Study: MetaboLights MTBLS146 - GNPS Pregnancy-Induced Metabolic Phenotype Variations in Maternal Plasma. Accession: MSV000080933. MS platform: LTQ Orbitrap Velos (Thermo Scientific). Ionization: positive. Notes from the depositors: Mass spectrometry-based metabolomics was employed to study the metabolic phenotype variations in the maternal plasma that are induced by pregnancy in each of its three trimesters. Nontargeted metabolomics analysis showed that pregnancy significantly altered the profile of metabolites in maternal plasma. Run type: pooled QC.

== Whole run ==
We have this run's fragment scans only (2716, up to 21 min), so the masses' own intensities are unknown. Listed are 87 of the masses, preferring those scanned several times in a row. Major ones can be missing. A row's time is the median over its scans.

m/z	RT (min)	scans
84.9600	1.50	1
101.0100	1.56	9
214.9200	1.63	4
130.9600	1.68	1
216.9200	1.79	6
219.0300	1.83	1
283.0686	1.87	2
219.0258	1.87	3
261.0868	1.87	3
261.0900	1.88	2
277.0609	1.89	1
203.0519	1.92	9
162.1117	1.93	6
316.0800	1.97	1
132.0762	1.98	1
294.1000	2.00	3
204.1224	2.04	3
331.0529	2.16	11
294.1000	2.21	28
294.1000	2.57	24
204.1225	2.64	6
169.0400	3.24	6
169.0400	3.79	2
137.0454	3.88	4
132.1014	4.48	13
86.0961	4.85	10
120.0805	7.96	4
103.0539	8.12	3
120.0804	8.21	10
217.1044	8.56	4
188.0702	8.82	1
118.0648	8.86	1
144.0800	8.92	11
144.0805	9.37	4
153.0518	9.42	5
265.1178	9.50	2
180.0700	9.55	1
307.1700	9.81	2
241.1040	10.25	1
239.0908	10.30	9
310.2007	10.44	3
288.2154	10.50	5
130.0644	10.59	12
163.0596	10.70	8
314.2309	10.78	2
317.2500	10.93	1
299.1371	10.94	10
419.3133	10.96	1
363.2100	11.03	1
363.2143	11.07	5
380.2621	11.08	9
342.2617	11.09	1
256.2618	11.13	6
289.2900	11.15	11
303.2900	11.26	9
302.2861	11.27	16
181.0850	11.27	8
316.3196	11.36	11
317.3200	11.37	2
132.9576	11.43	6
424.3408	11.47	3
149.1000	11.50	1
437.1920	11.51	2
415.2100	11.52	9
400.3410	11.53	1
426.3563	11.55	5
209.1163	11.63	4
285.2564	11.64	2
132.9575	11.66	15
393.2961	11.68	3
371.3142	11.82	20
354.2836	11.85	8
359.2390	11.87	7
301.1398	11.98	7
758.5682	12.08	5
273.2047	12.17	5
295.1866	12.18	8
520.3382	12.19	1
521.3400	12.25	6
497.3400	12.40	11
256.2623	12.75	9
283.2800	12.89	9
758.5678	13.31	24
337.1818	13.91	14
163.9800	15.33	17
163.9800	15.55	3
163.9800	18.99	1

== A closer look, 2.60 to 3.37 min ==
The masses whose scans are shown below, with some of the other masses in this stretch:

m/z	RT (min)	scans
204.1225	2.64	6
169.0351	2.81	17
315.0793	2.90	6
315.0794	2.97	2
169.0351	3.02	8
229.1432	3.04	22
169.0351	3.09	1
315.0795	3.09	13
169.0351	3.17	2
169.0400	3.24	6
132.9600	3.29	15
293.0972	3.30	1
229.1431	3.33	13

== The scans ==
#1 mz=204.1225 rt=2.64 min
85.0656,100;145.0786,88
Tentative composition C9H18NO4+. A better scan would help confirm this. Estimated probability 0.80.
Peaks:
85.0656: C5H9O+

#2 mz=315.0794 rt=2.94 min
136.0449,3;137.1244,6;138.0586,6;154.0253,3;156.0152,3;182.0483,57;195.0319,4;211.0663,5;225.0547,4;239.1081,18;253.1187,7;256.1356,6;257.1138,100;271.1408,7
Tentative composition C10H16N2NaO8+. A better scan would help confirm this. Some main peaks are unassigned, so the spectrum may be mixed.

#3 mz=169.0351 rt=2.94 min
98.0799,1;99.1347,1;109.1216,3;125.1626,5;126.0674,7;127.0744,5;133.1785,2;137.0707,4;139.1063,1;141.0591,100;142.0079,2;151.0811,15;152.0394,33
Tentative composition C5H5N4O3+. A better scan would help confirm this. Some main peaks are unassigned, so the spectrum may be mixed.

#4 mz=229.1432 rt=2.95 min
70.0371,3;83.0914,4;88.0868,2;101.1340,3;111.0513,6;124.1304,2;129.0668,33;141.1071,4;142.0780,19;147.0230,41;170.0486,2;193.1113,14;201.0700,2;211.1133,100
Tentative composition C12H21O4+. A better scan would help confirm this. Some main peaks are unassigned, so the spectrum may be mixed.

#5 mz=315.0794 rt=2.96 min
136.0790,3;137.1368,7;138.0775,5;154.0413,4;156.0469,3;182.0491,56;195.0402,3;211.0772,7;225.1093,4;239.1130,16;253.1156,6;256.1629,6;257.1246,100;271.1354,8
Tentative composition C10H16N2NaO8+. A better scan would help confirm this. Some main peaks are unassigned, so the spectrum may be mixed.

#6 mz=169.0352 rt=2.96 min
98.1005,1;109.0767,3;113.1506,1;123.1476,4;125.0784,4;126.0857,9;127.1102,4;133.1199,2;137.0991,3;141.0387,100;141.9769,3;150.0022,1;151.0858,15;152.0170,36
Tentative composition C5H5N4O3+. A better scan would help confirm this.

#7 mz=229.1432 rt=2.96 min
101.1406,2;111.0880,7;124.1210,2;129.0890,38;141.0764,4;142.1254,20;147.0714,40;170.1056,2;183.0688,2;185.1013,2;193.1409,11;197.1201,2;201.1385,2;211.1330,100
Composition C12H21O4+; not identified further. A better scan would help confirm this. Some main peaks are unassigned, so the spectrum may be mixed.

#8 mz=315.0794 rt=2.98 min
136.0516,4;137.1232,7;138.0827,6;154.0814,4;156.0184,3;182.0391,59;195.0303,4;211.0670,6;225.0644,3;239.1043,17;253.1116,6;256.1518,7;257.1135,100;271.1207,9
Tentative composition C10H16N2NaO8+. A better scan would help confirm this. Some main peaks are unassigned, so the spectrum may be mixed.

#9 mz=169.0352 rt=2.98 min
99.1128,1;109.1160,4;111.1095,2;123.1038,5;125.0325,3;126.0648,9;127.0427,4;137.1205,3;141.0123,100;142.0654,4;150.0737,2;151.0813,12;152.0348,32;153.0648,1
Tentative composition C5H5N4O3+. A better scan would help confirm this. Some main peaks are unassigned, so the spectrum may be mixed.

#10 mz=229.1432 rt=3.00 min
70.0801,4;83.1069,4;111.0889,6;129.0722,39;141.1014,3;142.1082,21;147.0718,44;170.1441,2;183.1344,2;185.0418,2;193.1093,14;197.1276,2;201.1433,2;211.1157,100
Composition C12H21O4+; not identified further. A better scan would help confirm this. Some main peaks are unassigned, so the spectrum may be mixed.

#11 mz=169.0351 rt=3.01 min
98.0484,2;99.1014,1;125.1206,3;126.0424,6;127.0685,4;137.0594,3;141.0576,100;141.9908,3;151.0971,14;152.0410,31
Tentative composition C5H5N4O3+. A better scan would help confirm this. Some main peaks are unassigned, so the spectrum may be mixed.

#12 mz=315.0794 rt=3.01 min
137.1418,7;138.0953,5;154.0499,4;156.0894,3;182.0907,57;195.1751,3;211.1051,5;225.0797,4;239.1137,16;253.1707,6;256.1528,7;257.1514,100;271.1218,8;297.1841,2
Tentative composition C10H16N2NaO8+. A better scan would help confirm this. Some main peaks are unassigned, so the spectrum may be mixed.

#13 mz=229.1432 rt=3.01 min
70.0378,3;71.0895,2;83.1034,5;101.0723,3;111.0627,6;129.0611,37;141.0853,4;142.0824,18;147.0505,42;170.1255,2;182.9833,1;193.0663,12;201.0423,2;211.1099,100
Tentative composition C12H21O4+. A better scan would help confirm this. Some main peaks are unassigned, so the spectrum may be mixed.

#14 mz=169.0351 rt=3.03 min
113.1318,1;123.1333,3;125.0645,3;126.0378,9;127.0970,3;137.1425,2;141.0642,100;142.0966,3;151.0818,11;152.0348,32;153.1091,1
Tentative composition C5H5N4O3+. A better scan would help confirm this. Some main peaks are unassigned, so the spectrum may be mixed.

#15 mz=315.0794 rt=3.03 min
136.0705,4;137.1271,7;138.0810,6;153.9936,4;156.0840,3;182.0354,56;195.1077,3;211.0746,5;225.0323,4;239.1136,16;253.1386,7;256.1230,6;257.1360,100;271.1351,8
Tentative composition C10H16N2NaO8+. A better scan would help confirm this. Some main peaks are unassigned, so the spectrum may be mixed.

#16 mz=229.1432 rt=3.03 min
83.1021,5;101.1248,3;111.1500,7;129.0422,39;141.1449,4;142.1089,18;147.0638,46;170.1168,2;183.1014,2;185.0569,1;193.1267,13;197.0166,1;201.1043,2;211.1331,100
Tentative composition C12H21O4+. Estimated probability 0.68.
Peaks:
147.0638: C6H11O4+ loss of C6H10
211.1331: C12H19O3+ loss of H2O

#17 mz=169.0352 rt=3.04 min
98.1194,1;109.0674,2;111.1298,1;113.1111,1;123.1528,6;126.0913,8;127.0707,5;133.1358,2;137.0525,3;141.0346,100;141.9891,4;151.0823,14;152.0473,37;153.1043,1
Tentative composition C5H5N4O3+. A better scan would help confirm this. Some main peaks are unassigned, so the spectrum may be mixed.

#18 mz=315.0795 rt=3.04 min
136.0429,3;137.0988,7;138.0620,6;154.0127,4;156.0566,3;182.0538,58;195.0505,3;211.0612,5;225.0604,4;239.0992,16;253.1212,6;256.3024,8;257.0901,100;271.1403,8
Tentative composition C10H16N2NaO8+. A better scan would help confirm this. Some main peaks are unassigned, so the spectrum may be mixed.

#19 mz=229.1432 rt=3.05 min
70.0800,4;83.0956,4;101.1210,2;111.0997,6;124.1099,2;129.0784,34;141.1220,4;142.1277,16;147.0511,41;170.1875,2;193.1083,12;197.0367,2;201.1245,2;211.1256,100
Tentative composition C12H21O4+. A better scan would help confirm this. Some main peaks are unassigned, so the spectrum may be mixed.

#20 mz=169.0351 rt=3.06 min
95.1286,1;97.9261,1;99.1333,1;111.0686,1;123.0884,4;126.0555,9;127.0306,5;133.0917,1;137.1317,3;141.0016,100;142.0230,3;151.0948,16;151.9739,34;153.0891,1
Tentative composition C5H5N4O3+. A better scan would help confirm this. Some main peaks are unassigned, so the spectrum may be mixed.

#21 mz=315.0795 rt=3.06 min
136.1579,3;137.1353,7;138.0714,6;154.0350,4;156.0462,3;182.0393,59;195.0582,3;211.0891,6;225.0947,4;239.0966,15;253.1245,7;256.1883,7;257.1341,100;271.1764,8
Tentative composition C10H16N2NaO8+. A better scan would help confirm this. Some main peaks are unassigned, so the spectrum may be mixed.

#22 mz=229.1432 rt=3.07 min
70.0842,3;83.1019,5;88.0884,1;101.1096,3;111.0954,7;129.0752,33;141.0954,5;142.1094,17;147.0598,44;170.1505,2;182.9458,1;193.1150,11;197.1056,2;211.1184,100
Composition C12H21O4+; not identified further. A better scan would help confirm this. Some main peaks are unassigned, so the spectrum may be mixed.

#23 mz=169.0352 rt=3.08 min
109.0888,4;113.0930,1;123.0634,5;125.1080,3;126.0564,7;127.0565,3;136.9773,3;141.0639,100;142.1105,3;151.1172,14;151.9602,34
Tentative composition C5H5N4O3+. A better scan would help confirm this. Some main peaks are unassigned, so the spectrum may be mixed.

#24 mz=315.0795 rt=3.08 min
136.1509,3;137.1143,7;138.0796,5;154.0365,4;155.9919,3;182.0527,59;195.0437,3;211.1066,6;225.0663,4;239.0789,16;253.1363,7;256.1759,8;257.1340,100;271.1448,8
Composition C10H16N2NaO8+; not identified further. A better scan would help confirm this. Some main peaks are unassigned, so the spectrum may be mixed.

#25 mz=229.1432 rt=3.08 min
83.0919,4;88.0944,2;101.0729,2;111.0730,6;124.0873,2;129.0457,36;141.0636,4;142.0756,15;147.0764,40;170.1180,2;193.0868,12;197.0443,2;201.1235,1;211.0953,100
Tentative composition C12H21O4+. A better scan would help confirm this. Some main peaks are unassigned, so the spectrum may be mixed.

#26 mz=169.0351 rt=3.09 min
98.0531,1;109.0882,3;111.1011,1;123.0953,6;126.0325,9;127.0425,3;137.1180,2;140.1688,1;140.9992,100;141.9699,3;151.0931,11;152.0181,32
Composition C5H5N4O3+; not identified further. A better scan would help confirm this. Some main peaks are unassigned, so the spectrum may be mixed.

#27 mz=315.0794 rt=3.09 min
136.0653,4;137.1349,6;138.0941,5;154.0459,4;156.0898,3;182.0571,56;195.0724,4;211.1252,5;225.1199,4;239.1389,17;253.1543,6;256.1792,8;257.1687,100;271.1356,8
Tentative composition C10H16N2NaO8+. A better scan would help confirm this. Some main peaks are unassigned, so the spectrum may be mixed.

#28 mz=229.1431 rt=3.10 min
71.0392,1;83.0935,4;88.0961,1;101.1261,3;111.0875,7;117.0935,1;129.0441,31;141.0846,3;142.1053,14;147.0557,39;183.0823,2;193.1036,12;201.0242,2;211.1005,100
Composition C12H21O4+; not identified further. A better scan would help confirm this. Some main peaks are unassigned, so the spectrum may be mixed.

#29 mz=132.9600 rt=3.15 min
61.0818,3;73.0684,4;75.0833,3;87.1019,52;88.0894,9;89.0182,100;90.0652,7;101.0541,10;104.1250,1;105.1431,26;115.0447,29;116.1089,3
Likely inorganic or metal-containing ion. A better scan would help confirm this. Estimated probability 0.78.

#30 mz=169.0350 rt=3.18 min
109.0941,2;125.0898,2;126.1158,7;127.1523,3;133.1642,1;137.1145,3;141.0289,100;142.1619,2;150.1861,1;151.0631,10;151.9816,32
Composition C5H5N4O3+; not identified further. A better scan would help confirm this.

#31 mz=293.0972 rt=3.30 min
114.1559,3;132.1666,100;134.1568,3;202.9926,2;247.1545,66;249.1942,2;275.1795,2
Likely metal adduct ion. A better scan would help confirm this. Estimated probability 0.79.

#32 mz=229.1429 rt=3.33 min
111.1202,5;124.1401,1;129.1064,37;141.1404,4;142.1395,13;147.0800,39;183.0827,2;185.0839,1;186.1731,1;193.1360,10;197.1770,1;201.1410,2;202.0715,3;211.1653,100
Tentative composition C12H21O4+. A better scan would help confirm this. Some main peaks are unassigned, so the spectrum may be mixed.

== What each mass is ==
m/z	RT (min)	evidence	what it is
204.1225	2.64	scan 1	tentatively C9H18NO4+
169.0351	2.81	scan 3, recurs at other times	tentatively C5H5N4O3+ (the spectrum may be mixed) (perhaps background, or a peak's tail)
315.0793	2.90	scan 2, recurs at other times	tentatively C10H16N2NaO8+ (the spectrum may be mixed) (perhaps background, or a peak's tail)
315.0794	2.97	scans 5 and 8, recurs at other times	tentatively C10H16N2NaO8+ (the spectrum may be mixed) (perhaps background, or a peak's tail)
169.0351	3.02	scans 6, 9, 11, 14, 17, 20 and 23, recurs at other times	tentatively C5H5N4O3+ (perhaps background, or a peak's tail)
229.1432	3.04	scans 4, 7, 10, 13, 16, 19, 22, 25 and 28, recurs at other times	tentatively C12H21O4+ (the spectrum may be mixed) (perhaps background, or a peak's tail)
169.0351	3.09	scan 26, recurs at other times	probably C5H5N4O3+ (the spectrum may be mixed) (perhaps background, or a peak's tail)
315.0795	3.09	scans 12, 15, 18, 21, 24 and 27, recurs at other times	tentatively C10H16N2NaO8+ (the spectrum may be mixed) (perhaps background, or a peak's tail)
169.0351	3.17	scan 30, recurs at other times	probably C5H5N4O3+ (perhaps background, or a peak's tail)
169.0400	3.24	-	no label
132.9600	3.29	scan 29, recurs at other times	probably an inorganic or metal-containing ion (perhaps background, or a peak's tail)
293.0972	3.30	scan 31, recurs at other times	probably a metal adduct ion (perhaps background, or a peak's tail)
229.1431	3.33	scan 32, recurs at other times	tentatively C12H21O4+ (the spectrum may be mixed) (perhaps background, or a peak's tail)